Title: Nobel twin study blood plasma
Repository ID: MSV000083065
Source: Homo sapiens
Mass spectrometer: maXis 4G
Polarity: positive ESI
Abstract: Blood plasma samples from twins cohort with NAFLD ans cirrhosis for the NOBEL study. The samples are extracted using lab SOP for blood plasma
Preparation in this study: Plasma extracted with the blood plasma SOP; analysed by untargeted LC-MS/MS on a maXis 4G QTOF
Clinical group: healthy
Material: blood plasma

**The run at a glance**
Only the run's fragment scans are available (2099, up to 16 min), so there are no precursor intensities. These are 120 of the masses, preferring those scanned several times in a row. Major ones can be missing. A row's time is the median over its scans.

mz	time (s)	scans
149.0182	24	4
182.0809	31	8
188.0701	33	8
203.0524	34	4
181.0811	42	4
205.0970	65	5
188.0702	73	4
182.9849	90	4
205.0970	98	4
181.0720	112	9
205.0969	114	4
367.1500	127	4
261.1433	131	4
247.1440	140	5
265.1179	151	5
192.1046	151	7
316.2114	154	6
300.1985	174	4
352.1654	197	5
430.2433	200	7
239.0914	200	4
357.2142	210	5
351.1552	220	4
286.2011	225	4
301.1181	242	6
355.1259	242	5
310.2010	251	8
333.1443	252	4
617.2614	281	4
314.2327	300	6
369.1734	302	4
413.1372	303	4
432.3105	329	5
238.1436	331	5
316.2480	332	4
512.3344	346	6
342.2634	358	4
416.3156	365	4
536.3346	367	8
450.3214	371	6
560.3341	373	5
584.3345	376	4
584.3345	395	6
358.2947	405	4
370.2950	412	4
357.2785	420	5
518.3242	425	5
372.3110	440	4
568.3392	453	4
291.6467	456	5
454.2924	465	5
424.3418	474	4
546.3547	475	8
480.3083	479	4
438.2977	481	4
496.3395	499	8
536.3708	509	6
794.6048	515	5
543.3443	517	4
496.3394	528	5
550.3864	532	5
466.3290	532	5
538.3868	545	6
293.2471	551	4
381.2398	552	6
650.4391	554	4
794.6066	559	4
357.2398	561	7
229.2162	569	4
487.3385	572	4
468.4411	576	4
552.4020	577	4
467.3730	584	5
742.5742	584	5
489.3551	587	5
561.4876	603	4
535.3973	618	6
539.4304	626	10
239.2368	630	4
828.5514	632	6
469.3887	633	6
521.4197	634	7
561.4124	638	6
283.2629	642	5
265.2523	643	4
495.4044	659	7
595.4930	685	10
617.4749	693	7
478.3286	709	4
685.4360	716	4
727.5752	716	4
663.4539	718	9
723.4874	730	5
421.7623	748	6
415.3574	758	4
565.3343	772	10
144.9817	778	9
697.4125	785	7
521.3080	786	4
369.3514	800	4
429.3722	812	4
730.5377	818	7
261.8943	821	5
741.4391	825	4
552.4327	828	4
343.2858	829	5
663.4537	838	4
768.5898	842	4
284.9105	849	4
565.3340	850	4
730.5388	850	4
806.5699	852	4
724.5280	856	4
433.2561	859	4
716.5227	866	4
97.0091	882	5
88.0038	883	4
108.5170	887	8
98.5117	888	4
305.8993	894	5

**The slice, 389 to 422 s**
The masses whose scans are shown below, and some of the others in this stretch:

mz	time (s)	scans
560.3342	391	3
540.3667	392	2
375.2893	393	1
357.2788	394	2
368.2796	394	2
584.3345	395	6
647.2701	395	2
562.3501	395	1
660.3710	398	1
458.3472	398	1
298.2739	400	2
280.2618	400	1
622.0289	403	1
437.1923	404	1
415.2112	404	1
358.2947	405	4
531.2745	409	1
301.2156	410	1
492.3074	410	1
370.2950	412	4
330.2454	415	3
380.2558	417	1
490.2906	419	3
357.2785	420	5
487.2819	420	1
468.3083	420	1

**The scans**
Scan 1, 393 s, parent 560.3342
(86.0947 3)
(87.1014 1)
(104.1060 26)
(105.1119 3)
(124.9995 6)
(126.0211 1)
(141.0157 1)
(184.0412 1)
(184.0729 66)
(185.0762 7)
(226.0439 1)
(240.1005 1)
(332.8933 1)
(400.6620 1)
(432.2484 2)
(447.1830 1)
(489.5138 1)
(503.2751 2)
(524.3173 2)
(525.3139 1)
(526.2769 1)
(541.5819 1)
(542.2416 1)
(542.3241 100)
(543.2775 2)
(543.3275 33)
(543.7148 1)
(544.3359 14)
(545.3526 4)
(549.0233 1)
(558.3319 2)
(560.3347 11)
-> Likely the lipid LPC 20:4;O (C28H50NO8P, [M+H]+). Estimated probability 0.81.
Fragment ions: 542.3241 C28H49NO7P+ (loss of H2O); 124.9995 C2H6O4P+; 104.1060 C5H14NO+

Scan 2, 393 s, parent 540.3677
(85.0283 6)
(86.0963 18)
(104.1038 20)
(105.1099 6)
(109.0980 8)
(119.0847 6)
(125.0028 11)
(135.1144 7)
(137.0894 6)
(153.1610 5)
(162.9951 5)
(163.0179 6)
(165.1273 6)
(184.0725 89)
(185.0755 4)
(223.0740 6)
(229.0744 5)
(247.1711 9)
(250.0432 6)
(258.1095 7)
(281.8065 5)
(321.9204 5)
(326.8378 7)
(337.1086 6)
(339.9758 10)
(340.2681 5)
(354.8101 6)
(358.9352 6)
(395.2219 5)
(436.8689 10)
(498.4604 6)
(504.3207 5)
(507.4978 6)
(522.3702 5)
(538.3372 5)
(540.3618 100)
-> Ion formula C26H55NO8P+; adduct and structure open. This scan alone may not settle the call. Estimated probability 0.95.
Fragment ions: 540.3618 C26H55NO8P+ precursor; 258.1095 C8H21NO6P+; 165.1273 C11H17O+; 119.0847 C9H11+; 86.0963 C5H12N+; 85.0283 C4H5O2+

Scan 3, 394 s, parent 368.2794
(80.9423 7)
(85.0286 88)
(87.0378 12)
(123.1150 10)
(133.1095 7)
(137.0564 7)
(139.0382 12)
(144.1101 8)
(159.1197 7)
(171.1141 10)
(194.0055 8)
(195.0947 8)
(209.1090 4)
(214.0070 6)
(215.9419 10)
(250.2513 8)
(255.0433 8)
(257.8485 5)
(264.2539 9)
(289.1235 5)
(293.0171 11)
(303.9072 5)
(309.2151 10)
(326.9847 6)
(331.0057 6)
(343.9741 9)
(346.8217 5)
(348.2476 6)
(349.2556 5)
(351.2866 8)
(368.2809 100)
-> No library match. Formula: undetermined. Low-mass fragments fit 139.0382 C7H7O3+, 85.0286 C4H5O2+.

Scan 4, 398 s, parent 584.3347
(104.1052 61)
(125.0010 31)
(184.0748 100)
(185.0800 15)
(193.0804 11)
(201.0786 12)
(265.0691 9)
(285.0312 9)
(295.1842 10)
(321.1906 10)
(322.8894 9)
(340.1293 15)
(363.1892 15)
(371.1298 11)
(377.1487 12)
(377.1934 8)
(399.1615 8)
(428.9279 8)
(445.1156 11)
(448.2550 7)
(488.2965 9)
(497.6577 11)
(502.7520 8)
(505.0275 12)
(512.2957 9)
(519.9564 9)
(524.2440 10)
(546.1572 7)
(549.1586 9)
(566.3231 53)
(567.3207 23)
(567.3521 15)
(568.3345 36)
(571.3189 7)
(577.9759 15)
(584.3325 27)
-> Ion formula C30H51NO8P+; adduct and structure open.

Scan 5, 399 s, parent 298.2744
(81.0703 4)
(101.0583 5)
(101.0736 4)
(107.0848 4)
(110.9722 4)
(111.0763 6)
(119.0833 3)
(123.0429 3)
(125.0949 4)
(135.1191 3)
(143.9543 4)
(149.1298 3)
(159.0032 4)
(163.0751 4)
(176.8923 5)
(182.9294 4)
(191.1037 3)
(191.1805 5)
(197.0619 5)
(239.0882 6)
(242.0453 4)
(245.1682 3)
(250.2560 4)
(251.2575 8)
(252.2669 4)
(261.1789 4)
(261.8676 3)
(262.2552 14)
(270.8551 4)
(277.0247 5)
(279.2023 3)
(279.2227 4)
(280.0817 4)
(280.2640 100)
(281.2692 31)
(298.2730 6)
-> Ion formula C18H36NO2+; adduct and structure open.

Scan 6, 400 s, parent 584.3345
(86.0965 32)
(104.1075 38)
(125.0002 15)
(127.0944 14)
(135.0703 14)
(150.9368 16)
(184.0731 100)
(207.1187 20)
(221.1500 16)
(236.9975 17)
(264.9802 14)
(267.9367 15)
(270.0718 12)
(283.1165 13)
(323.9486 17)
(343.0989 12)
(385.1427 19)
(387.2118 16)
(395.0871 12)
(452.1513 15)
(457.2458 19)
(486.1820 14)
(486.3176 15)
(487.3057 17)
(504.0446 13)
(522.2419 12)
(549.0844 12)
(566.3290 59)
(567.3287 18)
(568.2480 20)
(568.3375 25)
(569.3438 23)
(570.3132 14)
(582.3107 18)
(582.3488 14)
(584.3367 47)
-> Ion formula C30H51NO8P+; adduct and structure open.

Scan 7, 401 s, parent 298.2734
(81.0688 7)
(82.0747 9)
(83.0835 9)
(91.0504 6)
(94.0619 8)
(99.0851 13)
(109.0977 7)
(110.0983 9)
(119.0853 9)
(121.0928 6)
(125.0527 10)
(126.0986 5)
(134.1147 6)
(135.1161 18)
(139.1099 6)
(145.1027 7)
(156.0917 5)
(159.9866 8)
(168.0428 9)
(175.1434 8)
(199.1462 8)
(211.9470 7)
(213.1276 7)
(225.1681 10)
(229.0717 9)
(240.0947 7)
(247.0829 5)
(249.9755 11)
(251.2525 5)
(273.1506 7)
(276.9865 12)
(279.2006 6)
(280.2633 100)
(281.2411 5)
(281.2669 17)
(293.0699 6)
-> Ion formula C18H36NO2+; adduct and structure open. Estimated probability 0.99.
Fragment ions: 280.2633 C18H34NO+ (loss of H2O); 135.1161 C10H15+; 119.0853 C9H11+; 81.0688 C6H9+

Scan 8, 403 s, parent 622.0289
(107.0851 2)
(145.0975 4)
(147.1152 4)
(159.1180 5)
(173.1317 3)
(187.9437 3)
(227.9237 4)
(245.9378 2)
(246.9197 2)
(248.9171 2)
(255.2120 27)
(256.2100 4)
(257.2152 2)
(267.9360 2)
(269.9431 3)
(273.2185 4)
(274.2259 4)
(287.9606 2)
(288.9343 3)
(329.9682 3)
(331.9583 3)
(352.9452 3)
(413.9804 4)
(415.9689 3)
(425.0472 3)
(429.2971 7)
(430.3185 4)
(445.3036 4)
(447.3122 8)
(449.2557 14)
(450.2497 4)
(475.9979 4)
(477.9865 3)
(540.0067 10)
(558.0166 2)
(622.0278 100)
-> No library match. Formula: undetermined. Low-mass fragments fit 173.1317 C13H17+, 107.0851 C8H11+.

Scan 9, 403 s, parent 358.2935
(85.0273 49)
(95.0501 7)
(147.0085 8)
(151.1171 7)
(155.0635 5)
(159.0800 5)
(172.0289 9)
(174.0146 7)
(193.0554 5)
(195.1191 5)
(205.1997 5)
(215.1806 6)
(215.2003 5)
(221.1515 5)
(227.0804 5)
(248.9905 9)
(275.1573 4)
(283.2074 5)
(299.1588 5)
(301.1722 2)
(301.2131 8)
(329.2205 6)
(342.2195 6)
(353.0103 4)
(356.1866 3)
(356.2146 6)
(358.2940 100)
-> Ion formula probably C20H40NO4+. This scan alone may not settle the call.

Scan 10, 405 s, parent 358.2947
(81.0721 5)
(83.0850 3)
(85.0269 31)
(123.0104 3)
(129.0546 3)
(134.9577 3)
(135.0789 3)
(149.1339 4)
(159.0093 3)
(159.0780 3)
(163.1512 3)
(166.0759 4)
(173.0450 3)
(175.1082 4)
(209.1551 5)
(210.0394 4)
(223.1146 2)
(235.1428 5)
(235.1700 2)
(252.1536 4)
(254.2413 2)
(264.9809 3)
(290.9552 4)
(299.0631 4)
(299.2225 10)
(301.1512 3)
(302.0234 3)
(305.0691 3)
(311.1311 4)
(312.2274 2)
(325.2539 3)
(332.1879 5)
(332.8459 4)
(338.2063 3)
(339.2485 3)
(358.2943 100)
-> Ion formula probably C20H40NO4+.

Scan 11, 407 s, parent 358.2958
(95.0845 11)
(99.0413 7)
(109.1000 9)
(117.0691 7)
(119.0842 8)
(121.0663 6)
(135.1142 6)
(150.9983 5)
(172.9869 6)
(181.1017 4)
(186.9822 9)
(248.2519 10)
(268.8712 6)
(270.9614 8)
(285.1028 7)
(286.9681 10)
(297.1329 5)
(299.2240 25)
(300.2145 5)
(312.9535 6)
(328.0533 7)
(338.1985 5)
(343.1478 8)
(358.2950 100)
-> Ion formula probably C20H40NO4+. This scan alone may not settle the call.

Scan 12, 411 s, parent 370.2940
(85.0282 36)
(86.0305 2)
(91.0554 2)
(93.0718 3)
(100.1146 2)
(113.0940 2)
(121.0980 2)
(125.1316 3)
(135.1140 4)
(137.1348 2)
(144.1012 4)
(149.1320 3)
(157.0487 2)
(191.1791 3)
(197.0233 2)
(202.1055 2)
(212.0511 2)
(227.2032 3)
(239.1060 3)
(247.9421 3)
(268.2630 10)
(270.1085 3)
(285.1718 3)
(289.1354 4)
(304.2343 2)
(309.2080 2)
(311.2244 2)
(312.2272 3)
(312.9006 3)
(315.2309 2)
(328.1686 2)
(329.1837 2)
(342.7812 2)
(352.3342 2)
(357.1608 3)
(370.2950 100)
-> Ion formula probably C21H40NO4+. Estimated probability 0.77.
Fragment ions: 370.2950 C21H40NO4+ precursor; 268.2630 C17H34NO+ (loss of C4H6O3); 191.1791 C14H23+ (loss of C7H17NO4); 157.0487 C7H9O4+; 149.1320 C11H17+; 144.1012 C7H14NO2+; 125.1316 C9H17+; 85.0282 C4H5O2+

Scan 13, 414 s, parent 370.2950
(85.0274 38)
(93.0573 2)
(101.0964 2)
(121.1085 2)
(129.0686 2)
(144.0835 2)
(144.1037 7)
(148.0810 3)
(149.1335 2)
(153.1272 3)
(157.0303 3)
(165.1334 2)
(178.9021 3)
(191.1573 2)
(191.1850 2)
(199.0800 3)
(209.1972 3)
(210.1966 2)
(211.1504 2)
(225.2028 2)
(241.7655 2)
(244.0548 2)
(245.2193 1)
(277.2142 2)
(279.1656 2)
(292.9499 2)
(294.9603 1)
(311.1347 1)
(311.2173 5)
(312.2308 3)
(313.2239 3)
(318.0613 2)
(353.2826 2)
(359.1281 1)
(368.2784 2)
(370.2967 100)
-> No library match. Formula: undetermined. Low-mass fragments fit 153.1272 C10H17O+, 101.0964 C6H13O+.

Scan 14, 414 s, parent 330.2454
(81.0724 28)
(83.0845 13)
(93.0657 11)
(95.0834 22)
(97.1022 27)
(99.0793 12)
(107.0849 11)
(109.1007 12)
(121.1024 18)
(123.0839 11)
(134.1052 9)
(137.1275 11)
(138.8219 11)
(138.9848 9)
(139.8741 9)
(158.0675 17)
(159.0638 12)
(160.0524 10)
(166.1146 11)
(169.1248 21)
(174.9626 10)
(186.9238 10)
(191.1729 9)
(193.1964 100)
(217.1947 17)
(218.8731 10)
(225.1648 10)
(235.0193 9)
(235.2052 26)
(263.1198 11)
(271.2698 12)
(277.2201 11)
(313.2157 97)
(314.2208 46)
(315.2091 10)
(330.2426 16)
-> Ion formula probably C18H36NO2S+. This scan alone may not settle the call.

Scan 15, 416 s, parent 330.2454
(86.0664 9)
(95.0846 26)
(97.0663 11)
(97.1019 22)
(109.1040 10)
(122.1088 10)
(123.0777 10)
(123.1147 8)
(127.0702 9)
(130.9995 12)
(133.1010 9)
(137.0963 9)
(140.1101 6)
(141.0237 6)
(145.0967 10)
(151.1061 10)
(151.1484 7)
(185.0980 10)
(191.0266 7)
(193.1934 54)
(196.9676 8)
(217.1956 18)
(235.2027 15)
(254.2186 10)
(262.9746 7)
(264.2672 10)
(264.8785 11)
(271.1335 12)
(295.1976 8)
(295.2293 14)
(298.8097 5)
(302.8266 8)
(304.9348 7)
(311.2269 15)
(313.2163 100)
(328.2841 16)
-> Ion formula probably C18H36NO2S+. This scan alone may not settle the call.

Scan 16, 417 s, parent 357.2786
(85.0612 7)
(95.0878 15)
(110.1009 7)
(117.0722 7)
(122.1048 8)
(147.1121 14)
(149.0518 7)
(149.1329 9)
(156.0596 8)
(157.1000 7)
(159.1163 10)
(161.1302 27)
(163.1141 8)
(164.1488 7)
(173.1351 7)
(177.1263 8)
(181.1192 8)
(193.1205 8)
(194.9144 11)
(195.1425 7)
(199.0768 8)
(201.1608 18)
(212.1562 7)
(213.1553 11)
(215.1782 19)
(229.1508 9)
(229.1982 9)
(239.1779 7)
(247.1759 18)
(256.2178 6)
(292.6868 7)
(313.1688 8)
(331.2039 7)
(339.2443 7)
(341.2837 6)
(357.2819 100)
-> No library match. Formula: undetermined. Low-mass fragments fit 159.1163 C12H15+, 147.1121 C6H15N2O2+.

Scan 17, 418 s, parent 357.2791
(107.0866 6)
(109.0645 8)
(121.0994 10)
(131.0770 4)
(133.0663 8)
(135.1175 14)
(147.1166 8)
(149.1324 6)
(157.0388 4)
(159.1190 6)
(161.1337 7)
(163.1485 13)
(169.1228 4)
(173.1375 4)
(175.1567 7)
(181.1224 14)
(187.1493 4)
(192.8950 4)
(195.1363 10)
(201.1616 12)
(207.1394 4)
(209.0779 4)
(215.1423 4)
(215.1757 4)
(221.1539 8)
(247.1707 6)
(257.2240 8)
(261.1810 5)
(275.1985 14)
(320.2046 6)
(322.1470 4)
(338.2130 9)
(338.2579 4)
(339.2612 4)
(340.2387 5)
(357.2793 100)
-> Ion formula C24H37O2+; adduct and structure open.

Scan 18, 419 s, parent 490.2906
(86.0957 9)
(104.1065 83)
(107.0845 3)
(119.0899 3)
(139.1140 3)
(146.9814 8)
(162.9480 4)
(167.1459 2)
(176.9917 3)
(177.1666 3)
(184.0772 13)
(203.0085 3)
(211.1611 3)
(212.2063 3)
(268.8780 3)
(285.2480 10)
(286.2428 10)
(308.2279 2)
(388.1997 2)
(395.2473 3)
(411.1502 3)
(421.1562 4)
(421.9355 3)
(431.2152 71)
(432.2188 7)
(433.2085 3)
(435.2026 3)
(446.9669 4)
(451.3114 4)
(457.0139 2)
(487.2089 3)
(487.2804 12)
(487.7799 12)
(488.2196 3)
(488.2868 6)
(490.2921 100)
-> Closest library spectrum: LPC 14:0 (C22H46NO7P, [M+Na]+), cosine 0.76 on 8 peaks; too weak to name it. Formula: undetermined. Neutral losses: C3H9N to 431.2152. Low-mass fragments fit 104.1065 C5H14NO+, 86.0957 C5H12N+. Commonly read as 104.1065 (choline), though other structures fit.

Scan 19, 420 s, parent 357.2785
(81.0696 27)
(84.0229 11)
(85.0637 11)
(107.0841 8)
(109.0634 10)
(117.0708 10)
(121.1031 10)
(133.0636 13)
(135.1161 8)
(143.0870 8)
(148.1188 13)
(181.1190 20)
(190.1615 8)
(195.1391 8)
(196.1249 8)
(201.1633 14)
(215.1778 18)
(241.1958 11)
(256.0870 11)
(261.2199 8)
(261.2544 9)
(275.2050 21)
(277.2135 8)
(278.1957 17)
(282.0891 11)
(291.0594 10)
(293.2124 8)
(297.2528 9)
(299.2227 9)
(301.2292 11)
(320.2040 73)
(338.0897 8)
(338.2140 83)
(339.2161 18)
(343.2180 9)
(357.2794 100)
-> Ion formula probably C24H37O2+. Much of the strong signal is not assigned to this ion.

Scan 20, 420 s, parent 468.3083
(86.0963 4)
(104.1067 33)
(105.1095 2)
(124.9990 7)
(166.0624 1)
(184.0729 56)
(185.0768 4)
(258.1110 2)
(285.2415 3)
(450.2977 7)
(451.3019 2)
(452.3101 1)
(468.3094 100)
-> LPC 14:0, C22H46NO7P, [M+H]+; lysophosphatidylcholine by its class-specific fragments.
Fragment ions: 468.3094 C22H47NO7P+ precursor; 450.2977 C22H45NO6P+ (loss of H2O); 285.2415 C17H33O3+ (loss of C5H14NO4P); 124.9990 C2H6O4P+; 104.1067 C5H14NO+; 86.0963 C5H12N+

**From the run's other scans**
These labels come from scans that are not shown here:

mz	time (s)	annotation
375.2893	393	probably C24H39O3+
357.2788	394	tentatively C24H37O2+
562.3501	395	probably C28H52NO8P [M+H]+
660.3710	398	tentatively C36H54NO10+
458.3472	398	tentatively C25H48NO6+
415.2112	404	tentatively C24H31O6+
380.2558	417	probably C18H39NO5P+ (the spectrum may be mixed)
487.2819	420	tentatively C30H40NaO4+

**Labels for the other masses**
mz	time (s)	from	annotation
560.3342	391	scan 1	likely LPC 20:4;O, C28H50NO8P [M+H]+
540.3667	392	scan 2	probably C26H55NO8P+
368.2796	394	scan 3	not assigned
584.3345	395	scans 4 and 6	probably C30H51NO8P+
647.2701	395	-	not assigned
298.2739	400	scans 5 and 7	probably C18H36NO2+
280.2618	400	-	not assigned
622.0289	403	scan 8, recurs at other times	not assigned (perhaps background, or a peak's tail)
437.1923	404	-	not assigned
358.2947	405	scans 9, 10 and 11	tentatively C20H40NO4+
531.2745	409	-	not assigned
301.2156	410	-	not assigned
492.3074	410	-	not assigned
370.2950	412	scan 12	tentatively C21H40NO4+
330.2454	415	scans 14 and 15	tentatively C18H36NO2S+
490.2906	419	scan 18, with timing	probably [M+Na]+ of the molecule that gives 468.3083 (LPC 14:0)
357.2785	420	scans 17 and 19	probably C24H37O2+
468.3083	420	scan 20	LPC 14:0, C22H46NO7P [M+H]+

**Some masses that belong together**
- At 420 s, 2 masses probably come from one molecule, LPC 14:0 (C22H46NO7P): 468.3083 [M+H]+ and 490.2906 [M+Na]+.